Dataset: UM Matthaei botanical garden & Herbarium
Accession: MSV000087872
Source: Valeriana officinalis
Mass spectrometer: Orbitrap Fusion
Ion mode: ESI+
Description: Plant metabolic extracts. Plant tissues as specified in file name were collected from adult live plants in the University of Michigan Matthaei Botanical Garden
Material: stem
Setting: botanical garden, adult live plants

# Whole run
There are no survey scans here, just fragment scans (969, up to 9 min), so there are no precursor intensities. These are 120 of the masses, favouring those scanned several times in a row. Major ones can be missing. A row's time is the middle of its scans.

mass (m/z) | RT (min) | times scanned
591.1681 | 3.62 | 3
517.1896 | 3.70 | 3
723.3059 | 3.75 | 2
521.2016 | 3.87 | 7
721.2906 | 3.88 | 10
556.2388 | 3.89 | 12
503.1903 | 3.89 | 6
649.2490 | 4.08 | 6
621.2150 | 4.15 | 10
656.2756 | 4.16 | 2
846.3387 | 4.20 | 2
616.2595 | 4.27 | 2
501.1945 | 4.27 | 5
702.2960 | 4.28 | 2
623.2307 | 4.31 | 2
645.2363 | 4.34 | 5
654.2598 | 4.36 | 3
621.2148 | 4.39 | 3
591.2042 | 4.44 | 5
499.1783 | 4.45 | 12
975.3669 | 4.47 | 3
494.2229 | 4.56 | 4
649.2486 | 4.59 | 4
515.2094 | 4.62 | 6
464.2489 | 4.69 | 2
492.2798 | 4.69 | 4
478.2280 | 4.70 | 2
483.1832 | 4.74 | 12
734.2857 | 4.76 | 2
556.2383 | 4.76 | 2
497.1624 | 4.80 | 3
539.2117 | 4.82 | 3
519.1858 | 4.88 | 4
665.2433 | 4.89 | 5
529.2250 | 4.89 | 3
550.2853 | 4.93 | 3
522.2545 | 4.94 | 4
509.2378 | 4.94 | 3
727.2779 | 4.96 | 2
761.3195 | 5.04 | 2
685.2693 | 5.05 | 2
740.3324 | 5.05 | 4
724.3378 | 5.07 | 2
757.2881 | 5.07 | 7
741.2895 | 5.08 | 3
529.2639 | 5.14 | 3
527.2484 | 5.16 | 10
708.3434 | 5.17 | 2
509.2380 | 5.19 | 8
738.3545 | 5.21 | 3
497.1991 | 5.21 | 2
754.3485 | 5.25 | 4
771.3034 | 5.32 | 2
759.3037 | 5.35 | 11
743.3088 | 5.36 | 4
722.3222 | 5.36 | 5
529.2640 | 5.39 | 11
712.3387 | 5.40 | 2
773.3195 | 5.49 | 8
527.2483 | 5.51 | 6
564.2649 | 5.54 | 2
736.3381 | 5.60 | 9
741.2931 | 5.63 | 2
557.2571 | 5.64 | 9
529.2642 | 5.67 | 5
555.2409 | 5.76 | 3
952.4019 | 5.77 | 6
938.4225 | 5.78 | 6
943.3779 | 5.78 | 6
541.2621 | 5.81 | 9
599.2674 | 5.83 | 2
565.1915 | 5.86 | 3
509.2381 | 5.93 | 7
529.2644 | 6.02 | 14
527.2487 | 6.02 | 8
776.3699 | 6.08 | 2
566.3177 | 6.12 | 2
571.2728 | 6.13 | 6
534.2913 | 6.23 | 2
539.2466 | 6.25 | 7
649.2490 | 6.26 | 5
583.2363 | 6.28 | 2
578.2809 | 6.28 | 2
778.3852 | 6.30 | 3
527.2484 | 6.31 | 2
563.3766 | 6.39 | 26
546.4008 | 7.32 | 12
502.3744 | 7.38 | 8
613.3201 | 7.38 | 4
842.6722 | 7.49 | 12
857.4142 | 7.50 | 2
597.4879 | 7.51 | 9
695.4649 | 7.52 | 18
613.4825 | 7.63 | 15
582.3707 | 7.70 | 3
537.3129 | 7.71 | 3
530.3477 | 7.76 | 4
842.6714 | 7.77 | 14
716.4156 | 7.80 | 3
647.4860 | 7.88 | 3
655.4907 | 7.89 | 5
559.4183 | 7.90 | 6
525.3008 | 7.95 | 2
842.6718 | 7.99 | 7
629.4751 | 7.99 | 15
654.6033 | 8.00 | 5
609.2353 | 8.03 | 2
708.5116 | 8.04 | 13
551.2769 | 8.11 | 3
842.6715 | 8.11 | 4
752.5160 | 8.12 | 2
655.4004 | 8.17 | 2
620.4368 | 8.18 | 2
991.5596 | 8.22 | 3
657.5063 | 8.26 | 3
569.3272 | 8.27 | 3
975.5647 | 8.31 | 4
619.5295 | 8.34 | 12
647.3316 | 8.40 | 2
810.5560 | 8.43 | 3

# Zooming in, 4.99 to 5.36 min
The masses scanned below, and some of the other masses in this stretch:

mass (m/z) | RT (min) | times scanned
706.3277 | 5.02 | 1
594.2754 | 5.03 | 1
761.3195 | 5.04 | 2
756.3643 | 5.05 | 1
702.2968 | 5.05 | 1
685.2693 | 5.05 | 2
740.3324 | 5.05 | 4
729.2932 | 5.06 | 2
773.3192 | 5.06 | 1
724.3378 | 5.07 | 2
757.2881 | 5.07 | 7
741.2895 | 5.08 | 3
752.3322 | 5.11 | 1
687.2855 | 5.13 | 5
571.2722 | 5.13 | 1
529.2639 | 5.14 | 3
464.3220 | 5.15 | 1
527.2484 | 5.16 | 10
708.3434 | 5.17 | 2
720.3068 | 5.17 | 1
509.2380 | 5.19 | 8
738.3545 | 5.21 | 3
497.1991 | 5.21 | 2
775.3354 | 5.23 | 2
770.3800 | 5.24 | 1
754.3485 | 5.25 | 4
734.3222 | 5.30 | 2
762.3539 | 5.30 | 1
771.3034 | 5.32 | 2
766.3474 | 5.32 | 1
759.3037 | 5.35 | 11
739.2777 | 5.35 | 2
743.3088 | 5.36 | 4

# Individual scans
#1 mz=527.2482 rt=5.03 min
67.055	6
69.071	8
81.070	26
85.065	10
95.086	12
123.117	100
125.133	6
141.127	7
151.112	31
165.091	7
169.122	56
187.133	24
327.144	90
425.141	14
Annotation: Tentative composition C26H39O11+.
Fragment ions: m/z 327.144 C16H23O7+; m/z 187.133 C10H19O3+; m/z 169.122 C10H17O2+; m/z 165.091 C10H13O2+; m/z 151.112 C10H15O+; m/z 141.127 C9H17O+; m/z 125.133 C9H17+; m/z 123.117 C9H15+; m/z 95.086 C7H11+; m/z 85.065 C5H9O+; m/z 81.070 C6H9+; m/z 69.071 C5H9+; m/z 67.055 C5H7+

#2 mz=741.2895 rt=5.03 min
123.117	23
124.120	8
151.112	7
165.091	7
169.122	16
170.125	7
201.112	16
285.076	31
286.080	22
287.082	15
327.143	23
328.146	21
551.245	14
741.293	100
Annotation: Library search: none. No confident formula. Small ions: 151.112 C10H15O+, 123.117 C9H15+.

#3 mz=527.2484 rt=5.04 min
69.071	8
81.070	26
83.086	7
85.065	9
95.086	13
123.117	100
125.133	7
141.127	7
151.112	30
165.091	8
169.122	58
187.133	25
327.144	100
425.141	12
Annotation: Tentative composition C26H39O11+.
Fragment ions: m/z 327.144 C16H23O7+; m/z 187.133 C10H19O3+; m/z 169.122 C10H17O2+; m/z 165.091 C10H13O2+; m/z 151.112 C10H15O+; m/z 141.127 C9H17O+; m/z 125.133 C9H17+; m/z 123.117 C9H15+; m/z 95.086 C7H11+; m/z 85.065 C5H9O+; m/z 83.086 C6H11+; m/z 81.070 C6H9+; m/z 69.071 C5H9+

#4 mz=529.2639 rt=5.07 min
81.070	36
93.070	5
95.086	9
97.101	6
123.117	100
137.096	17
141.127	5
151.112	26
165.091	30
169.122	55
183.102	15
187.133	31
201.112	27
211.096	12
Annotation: C26H41O11+; most likely C26H40O11 as [M+H]+. No structure assigned.
Fragment ions: m/z 211.096 C11H15O4+; m/z 201.112 C10H17O4+; m/z 187.133 C10H19O3+; m/z 183.102 C10H15O3+; m/z 169.122 C10H17O2+; m/z 165.091 C10H13O2+; m/z 151.112 C10H15O+; m/z 141.127 C9H17O+; m/z 137.096 C9H13O+; m/z 123.117 C9H15+; m/z 97.101 C7H13+; m/z 95.086 C7H11+; m/z 93.070 C7H9+; m/z 81.070 C6H9+

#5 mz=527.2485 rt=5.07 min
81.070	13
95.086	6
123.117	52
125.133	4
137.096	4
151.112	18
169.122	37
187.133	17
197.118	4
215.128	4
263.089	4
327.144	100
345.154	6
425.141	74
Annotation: Tentative composition C26H39O11+.
Fragment ions: m/z 345.154 C16H25O8+ loss of C10H14O3; m/z 327.144 C16H23O7+; m/z 197.118 C11H17O3+; m/z 187.133 C10H19O3+; m/z 169.122 C10H17O2+; m/z 151.112 C10H15O+; m/z 137.096 C9H13O+; m/z 125.133 C9H17+; m/z 123.117 C9H15+; m/z 95.086 C7H11+; m/z 81.070 C6H9+

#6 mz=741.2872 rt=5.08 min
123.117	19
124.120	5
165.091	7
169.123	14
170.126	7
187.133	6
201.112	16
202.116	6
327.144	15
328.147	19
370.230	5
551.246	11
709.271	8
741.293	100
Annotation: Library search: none. No confident formula. Small ions: 169.123 C10H17O2+, 123.117 C9H15+.

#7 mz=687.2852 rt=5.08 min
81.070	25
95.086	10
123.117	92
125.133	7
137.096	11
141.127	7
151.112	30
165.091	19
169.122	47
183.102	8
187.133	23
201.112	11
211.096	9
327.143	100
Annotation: Tentative composition C32H47O16+. This ion alone may not settle the call.
Fragment ions: m/z 327.143 C16H23O7+; m/z 211.096 C11H15O4+; m/z 201.112 C10H17O4+; m/z 187.133 C10H19O3+; m/z 183.102 C10H15O3+; m/z 169.122 C10H17O2+; m/z 165.091 C10H13O2+; m/z 151.112 C10H15O+; m/z 141.127 C9H17O+; m/z 137.096 C9H13O+; m/z 125.133 C9H17+; m/z 123.117 C9H15+; m/z 95.086 C7H11+; m/z 81.070 C6H9+

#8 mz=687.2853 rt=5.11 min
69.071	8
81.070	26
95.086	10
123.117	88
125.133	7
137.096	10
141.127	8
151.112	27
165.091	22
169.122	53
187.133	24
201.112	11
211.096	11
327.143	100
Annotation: Tentative composition C32H47O16+. This ion alone may not settle the call.
Fragment ions: m/z 327.143 C16H23O7+; m/z 211.096 C11H15O4+; m/z 201.112 C10H17O4+; m/z 187.133 C10H19O3+; m/z 169.122 C10H17O2+; m/z 165.091 C10H13O2+; m/z 151.112 C10H15O+; m/z 141.127 C9H17O+; m/z 137.096 C9H13O+; m/z 125.133 C9H17+; m/z 123.117 C9H15+; m/z 95.086 C7H11+; m/z 81.070 C6H9+; m/z 69.071 C5H9+

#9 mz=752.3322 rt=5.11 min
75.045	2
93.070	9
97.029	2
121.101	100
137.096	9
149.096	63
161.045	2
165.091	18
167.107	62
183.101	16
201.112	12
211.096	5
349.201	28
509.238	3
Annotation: C33H54NO18+; most likely C33H50O18 as [M+NH4]+. No structure assigned. A better scan would help confirm this.
Fragment ions: m/z 349.201 C20H29O5+; m/z 211.096 C11H15O4+; m/z 201.112 C10H17O4+; m/z 183.101 C10H15O3+; m/z 167.107 C10H15O2+; m/z 165.091 C10H13O2+; m/z 149.096 C10H13O+; m/z 137.096 C9H13O+; m/z 121.101 C9H13+; m/z 93.070 C7H9+

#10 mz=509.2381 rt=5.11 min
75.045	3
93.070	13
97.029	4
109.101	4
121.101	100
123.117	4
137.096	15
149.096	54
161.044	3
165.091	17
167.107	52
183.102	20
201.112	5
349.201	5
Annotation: Ion formula C26H37O10+; adduct and structure open.
Fragment ions: m/z 349.201 C20H29O5+ loss of C6H8O5; m/z 201.112 C10H17O4+; m/z 183.102 C10H15O3+; m/z 167.107 C10H15O2+; m/z 165.091 C10H13O2+; m/z 149.096 C10H13O+; m/z 137.096 C9H13O+; m/z 121.101 C9H13+; m/z 97.029 C5H5O2+; m/z 93.070 C7H9+

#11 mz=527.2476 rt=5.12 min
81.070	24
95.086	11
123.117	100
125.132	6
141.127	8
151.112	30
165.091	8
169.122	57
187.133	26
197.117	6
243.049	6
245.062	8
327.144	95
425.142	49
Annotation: Tentative composition C26H39O11+.
Fragment ions: m/z 327.144 C16H23O7+; m/z 197.117 C11H17O3+; m/z 187.133 C10H19O3+; m/z 169.122 C10H17O2+; m/z 165.091 C10H13O2+; m/z 151.112 C10H15O+; m/z 141.127 C9H17O+; m/z 125.132 C9H17+; m/z 123.117 C9H15+; m/z 95.086 C7H11+; m/z 81.070 C6H9+

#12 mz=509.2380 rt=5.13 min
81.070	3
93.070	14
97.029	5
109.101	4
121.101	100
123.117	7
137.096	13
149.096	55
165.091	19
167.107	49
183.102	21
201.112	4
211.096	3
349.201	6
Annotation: Ion formula C26H37O10+; adduct and structure open.
Fragment ions: m/z 349.201 C20H29O5+ loss of C6H8O5; m/z 201.112 C10H17O4+; m/z 183.102 C10H15O3+; m/z 167.107 C10H15O2+; m/z 165.091 C10H13O2+; m/z 149.096 C10H13O+; m/z 137.096 C9H13O+; m/z 123.117 C9H15+; m/z 121.101 C9H13+; m/z 109.101 C8H13+; m/z 97.029 C5H5O2+; m/z 93.070 C7H9+

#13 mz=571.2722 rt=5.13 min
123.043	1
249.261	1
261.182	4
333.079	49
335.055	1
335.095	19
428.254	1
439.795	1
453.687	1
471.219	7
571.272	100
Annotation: C26H44NaO12+; most likely C26H44O12 as [M+Na]+. No structure assigned.
Fragment ions: m/z 571.272 precursor; m/z 471.219 C21H36NaO10+ loss of C5H8O2; m/z 335.095 C11H20NaO10+; m/z 333.079 C11H18NaO10+; m/z 261.182 C15H26NaO2+

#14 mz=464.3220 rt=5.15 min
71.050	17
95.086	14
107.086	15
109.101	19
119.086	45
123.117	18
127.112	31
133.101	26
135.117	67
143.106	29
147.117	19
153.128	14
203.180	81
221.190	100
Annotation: C23H46NO8+; most likely C23H42O8 as [M+NH4]+. No structure assigned.
Fragment ions: m/z 221.190 C15H25O+; m/z 203.180 C15H23+; m/z 153.128 C10H17O+; m/z 147.117 C11H15+; m/z 143.106 C8H15O2+; m/z 135.117 C10H15+; m/z 133.101 C10H13+; m/z 127.112 C8H15O+; m/z 123.117 C9H15+; m/z 119.086 C9H11+; m/z 109.101 C8H13+; m/z 107.086 C8H11+; m/z 95.086 C7H11+; m/z 71.050 C4H7O+

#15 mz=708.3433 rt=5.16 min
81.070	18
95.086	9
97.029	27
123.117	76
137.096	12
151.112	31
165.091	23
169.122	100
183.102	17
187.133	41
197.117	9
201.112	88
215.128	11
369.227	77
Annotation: C32H54NO16+; most likely C32H50O16 as [M+NH4]+. No structure assigned.
Fragment ions: m/z 369.227 C20H33O6+; m/z 215.128 C11H19O4+; m/z 201.112 C10H17O4+; m/z 197.117 C11H17O3+; m/z 187.133 C10H19O3+; m/z 183.102 C10H15O3+; m/z 169.122 C10H17O2+; m/z 165.091 C10H13O2+; m/z 151.112 C10H15O+; m/z 137.096 C9H13O+; m/z 123.117 C9H15+; m/z 97.029 C5H5O2+; m/z 95.086 C7H11+; m/z 81.070 C6H9+

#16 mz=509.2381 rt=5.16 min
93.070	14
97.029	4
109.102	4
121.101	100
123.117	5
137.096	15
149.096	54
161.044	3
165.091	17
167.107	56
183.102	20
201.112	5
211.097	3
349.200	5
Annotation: Ion formula C26H37O10+; adduct and structure open.
Fragment ions: m/z 349.200 C20H29O5+ loss of C6H8O5; m/z 201.112 C10H17O4+; m/z 183.102 C10H15O3+; m/z 167.107 C10H15O2+; m/z 165.091 C10H13O2+; m/z 149.096 C10H13O+; m/z 137.096 C9H13O+; m/z 123.117 C9H15+; m/z 121.101 C9H13+; m/z 109.102 C8H13+; m/z 97.029 C5H5O2+; m/z 93.070 C7H9+

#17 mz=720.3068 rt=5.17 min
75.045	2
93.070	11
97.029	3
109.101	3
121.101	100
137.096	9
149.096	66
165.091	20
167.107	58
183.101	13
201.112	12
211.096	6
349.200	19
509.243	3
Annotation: C32H50NO17+; most likely C32H46O17 as [M+NH4]+. No structure assigned.
Fragment ions: m/z 349.200 C20H29O5+; m/z 211.096 C11H15O4+; m/z 201.112 C10H17O4+; m/z 183.101 C10H15O3+; m/z 167.107 C10H15O2+; m/z 165.091 C10H13O2+; m/z 149.096 C10H13O+; m/z 137.096 C9H13O+; m/z 121.101 C9H13+; m/z 93.070 C7H9+

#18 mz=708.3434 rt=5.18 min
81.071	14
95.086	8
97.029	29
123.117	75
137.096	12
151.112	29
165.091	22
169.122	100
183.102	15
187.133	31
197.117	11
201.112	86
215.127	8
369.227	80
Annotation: C32H54NO16+; most likely C32H50O16 as [M+NH4]+. No structure assigned.
Fragment ions: m/z 369.227 C20H33O6+; m/z 215.127 C11H19O4+; m/z 201.112 C10H17O4+; m/z 197.117 C11H17O3+; m/z 187.133 C10H19O3+; m/z 183.102 C10H15O3+; m/z 169.122 C10H17O2+; m/z 165.091 C10H13O2+; m/z 151.112 C10H15O+; m/z 137.096 C9H13O+; m/z 123.117 C9H15+; m/z 97.029 C5H5O2+; m/z 95.086 C7H11+; m/z 81.071 C6H9+

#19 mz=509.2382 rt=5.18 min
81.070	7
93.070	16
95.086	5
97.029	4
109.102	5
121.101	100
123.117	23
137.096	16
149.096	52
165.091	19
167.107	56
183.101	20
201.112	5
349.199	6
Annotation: Ion formula C26H37O10+; adduct and structure open.
Fragment ions: m/z 201.112 C10H17O4+; m/z 183.101 C10H15O3+; m/z 167.107 C10H15O2+; m/z 165.091 C10H13O2+; m/z 149.096 C10H13O+; m/z 137.096 C9H13O+; m/z 123.117 C9H15+; m/z 121.101 C9H13+; m/z 109.102 C8H13+; m/z 97.029 C5H5O2+; m/z 95.086 C7H11+; m/z 93.070 C7H9+; m/z 81.070 C6H9+

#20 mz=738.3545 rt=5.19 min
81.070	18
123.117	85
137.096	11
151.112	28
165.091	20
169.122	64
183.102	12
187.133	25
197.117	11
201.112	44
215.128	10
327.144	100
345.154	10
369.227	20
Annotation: C33H56NO17+; most likely C33H52O17 as [M+NH4]+. No structure assigned.
Fragment ions: m/z 369.227 C20H33O6+; m/z 345.154 C16H25O8+; m/z 327.144 C16H23O7+; m/z 215.128 C11H19O4+; m/z 201.112 C10H17O4+; m/z 197.117 C11H17O3+; m/z 187.133 C10H19O3+; m/z 183.102 C10H15O3+; m/z 169.122 C10H17O2+; m/z 165.091 C10H13O2+; m/z 151.112 C10H15O+; m/z 137.096 C9H13O+; m/z 123.117 C9H15+; m/z 81.070 C6H9+

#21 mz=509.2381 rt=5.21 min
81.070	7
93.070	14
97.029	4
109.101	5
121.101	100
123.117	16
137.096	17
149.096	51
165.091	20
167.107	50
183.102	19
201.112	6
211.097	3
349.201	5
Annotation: Ion formula C26H37O10+; adduct and structure open.
Fragment ions: m/z 349.201 C20H29O5+ loss of C6H8O5; m/z 201.112 C10H17O4+; m/z 183.102 C10H15O3+; m/z 167.107 C10H15O2+; m/z 165.091 C10H13O2+; m/z 149.096 C10H13O+; m/z 137.096 C9H13O+; m/z 123.117 C9H15+; m/z 121.101 C9H13+; m/z 109.101 C8H13+; m/z 93.070 C7H9+; m/z 81.070 C6H9+

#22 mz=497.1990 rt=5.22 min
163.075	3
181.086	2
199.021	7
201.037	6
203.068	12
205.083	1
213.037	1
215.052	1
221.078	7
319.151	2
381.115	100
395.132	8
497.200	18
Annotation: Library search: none. Formula candidates: C22H34NaO11+ 0.62. If right, neutral C22H34O11, [M+Na]+. Under C22H34NaO11+: assigned ions: 395.132 C17H24NaO9+, 381.115 C16H22NaO9+, 221.078 C10H14NaO4+, 203.068 C10H12NaO3+, 201.037 C6H10NaO6+, 199.021 C6H8NaO6+.

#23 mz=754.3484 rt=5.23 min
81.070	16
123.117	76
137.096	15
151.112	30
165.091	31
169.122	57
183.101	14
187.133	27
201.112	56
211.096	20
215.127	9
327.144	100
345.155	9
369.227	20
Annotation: Tentative composition C33H56NO18+.
Fragment ions: m/z 369.227 C20H33O6+; m/z 345.155 C16H25O8+; m/z 327.144 C16H23O7+; m/z 215.127 C11H19O4+; m/z 211.096 C11H15O4+; m/z 201.112 C10H17O4+; m/z 187.133 C10H19O3+; m/z 183.101 C10H15O3+; m/z 169.122 C10H17O2+; m/z 165.091 C10H13O2+; m/z 151.112 C10H15O+; m/z 137.096 C9H13O+; m/z 123.117 C9H15+; m/z 81.070 C6H9+

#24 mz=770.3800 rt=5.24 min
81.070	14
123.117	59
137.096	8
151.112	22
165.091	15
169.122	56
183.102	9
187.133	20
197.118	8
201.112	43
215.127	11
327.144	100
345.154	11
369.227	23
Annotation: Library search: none. No confident formula. Small ions: 123.117 C9H15+, 81.070 C6H9+.

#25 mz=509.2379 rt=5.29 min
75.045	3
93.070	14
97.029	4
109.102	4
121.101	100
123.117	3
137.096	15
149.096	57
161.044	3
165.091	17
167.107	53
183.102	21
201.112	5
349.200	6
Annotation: Ion formula C26H37O10+; adduct and structure open.
Fragment ions: m/z 349.200 C20H29O5+ loss of C6H8O5; m/z 201.112 C10H17O4+; m/z 183.102 C10H15O3+; m/z 167.107 C10H15O2+; m/z 165.091 C10H13O2+; m/z 149.096 C10H13O+; m/z 137.096 C9H13O+; m/z 121.101 C9H13+; m/z 93.070 C7H9+

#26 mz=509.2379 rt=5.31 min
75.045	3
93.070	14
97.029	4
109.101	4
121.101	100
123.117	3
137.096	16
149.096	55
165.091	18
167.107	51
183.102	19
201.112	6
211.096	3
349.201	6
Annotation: Ion formula C26H37O10+; adduct and structure open.
Fragment ions: m/z 349.201 C20H29O5+ loss of C6H8O5; m/z 201.112 C10H17O4+; m/z 183.102 C10H15O3+; m/z 167.107 C10H15O2+; m/z 165.091 C10H13O2+; m/z 149.096 C10H13O+; m/z 137.096 C9H13O+; m/z 121.101 C9H13+; m/z 109.101 C8H13+; m/z 97.029 C5H5O2+; m/z 93.070 C7H9+

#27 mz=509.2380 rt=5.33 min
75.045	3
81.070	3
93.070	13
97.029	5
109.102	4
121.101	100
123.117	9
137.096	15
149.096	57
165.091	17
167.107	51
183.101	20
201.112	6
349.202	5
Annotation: Ion formula C26H37O10+; adduct and structure open.
Fragment ions: m/z 349.202 C20H29O5+ loss of C6H8O5; m/z 201.112 C10H17O4+; m/z 183.101 C10H15O3+; m/z 167.107 C10H15O2+; m/z 165.091 C10H13O2+; m/z 149.096 C10H13O+; m/z 137.096 C9H13O+; m/z 123.117 C9H15+; m/z 121.101 C9H13+; m/z 109.102 C8H13+; m/z 97.029 C5H5O2+; m/z 93.070 C7H9+

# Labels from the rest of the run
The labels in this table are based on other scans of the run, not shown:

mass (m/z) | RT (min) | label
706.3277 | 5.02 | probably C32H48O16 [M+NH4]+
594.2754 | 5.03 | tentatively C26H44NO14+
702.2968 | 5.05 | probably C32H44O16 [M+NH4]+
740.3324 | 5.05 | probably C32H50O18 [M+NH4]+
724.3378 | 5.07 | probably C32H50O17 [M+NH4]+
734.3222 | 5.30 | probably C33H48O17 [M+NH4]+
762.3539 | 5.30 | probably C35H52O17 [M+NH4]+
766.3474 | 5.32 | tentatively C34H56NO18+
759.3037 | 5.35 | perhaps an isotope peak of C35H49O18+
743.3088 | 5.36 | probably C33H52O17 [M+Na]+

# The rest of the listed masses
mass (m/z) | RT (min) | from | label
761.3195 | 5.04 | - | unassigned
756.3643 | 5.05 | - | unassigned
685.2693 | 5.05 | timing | probably [M+H]+ of the molecule that gives 702.2968 (C32H44O16)
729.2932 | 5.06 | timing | probably [M+Na]+ of the molecule that gives 724.3378 (C32H50O17)
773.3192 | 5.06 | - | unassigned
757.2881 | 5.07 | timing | probably [M+Na]+ of the molecule that gives 752.3322 (C33H50O18)
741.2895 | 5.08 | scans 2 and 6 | unassigned
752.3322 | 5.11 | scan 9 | probably C33H50O18 [M+NH4]+
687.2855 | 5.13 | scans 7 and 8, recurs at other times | tentatively C32H47O16+ (perhaps background, or a peak's tail)
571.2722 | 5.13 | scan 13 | probably C26H44O12 [M+Na]+
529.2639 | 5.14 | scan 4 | probably C26H40O11 [M+H]+
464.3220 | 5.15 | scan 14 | probably C23H42O8 [M+NH4]+
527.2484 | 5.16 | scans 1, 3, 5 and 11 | tentatively C26H39O11+
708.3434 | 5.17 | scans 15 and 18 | probably C32H50O16 [M+NH4]+
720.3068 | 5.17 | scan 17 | probably C32H46O17 [M+NH4]+
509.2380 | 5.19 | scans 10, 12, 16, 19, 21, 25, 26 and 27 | C26H37O10+
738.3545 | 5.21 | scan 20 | probably C33H52O17 [M+NH4]+
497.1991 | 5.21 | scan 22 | unassigned
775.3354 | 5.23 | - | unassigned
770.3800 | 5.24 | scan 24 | unassigned
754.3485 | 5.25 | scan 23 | tentatively C33H56NO18+
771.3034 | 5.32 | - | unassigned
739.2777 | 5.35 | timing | probably [M+Na]+ of the molecule that gives 734.3222 (C33H48O17)

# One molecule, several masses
- At 5.05 min, 2 masses probably come from one molecule, C32H44O16: 702.2968 [M+NH4]+ and 685.2693 [M+H]+.
- At 5.07 min, 2 masses probably come from one molecule, C32H50O17: 724.3378 [M+NH4]+ and 729.2932 [M+Na]+.
- At 5.11 min, 2 masses probably come from one molecule, C33H50O18: 752.3322 [M+NH4]+ and 757.2881 [M+Na]+.
- At 5.30 min, 2 masses probably come from one molecule, C33H48O17: 734.3222 [M+NH4]+ and 739.2777 [M+Na]+.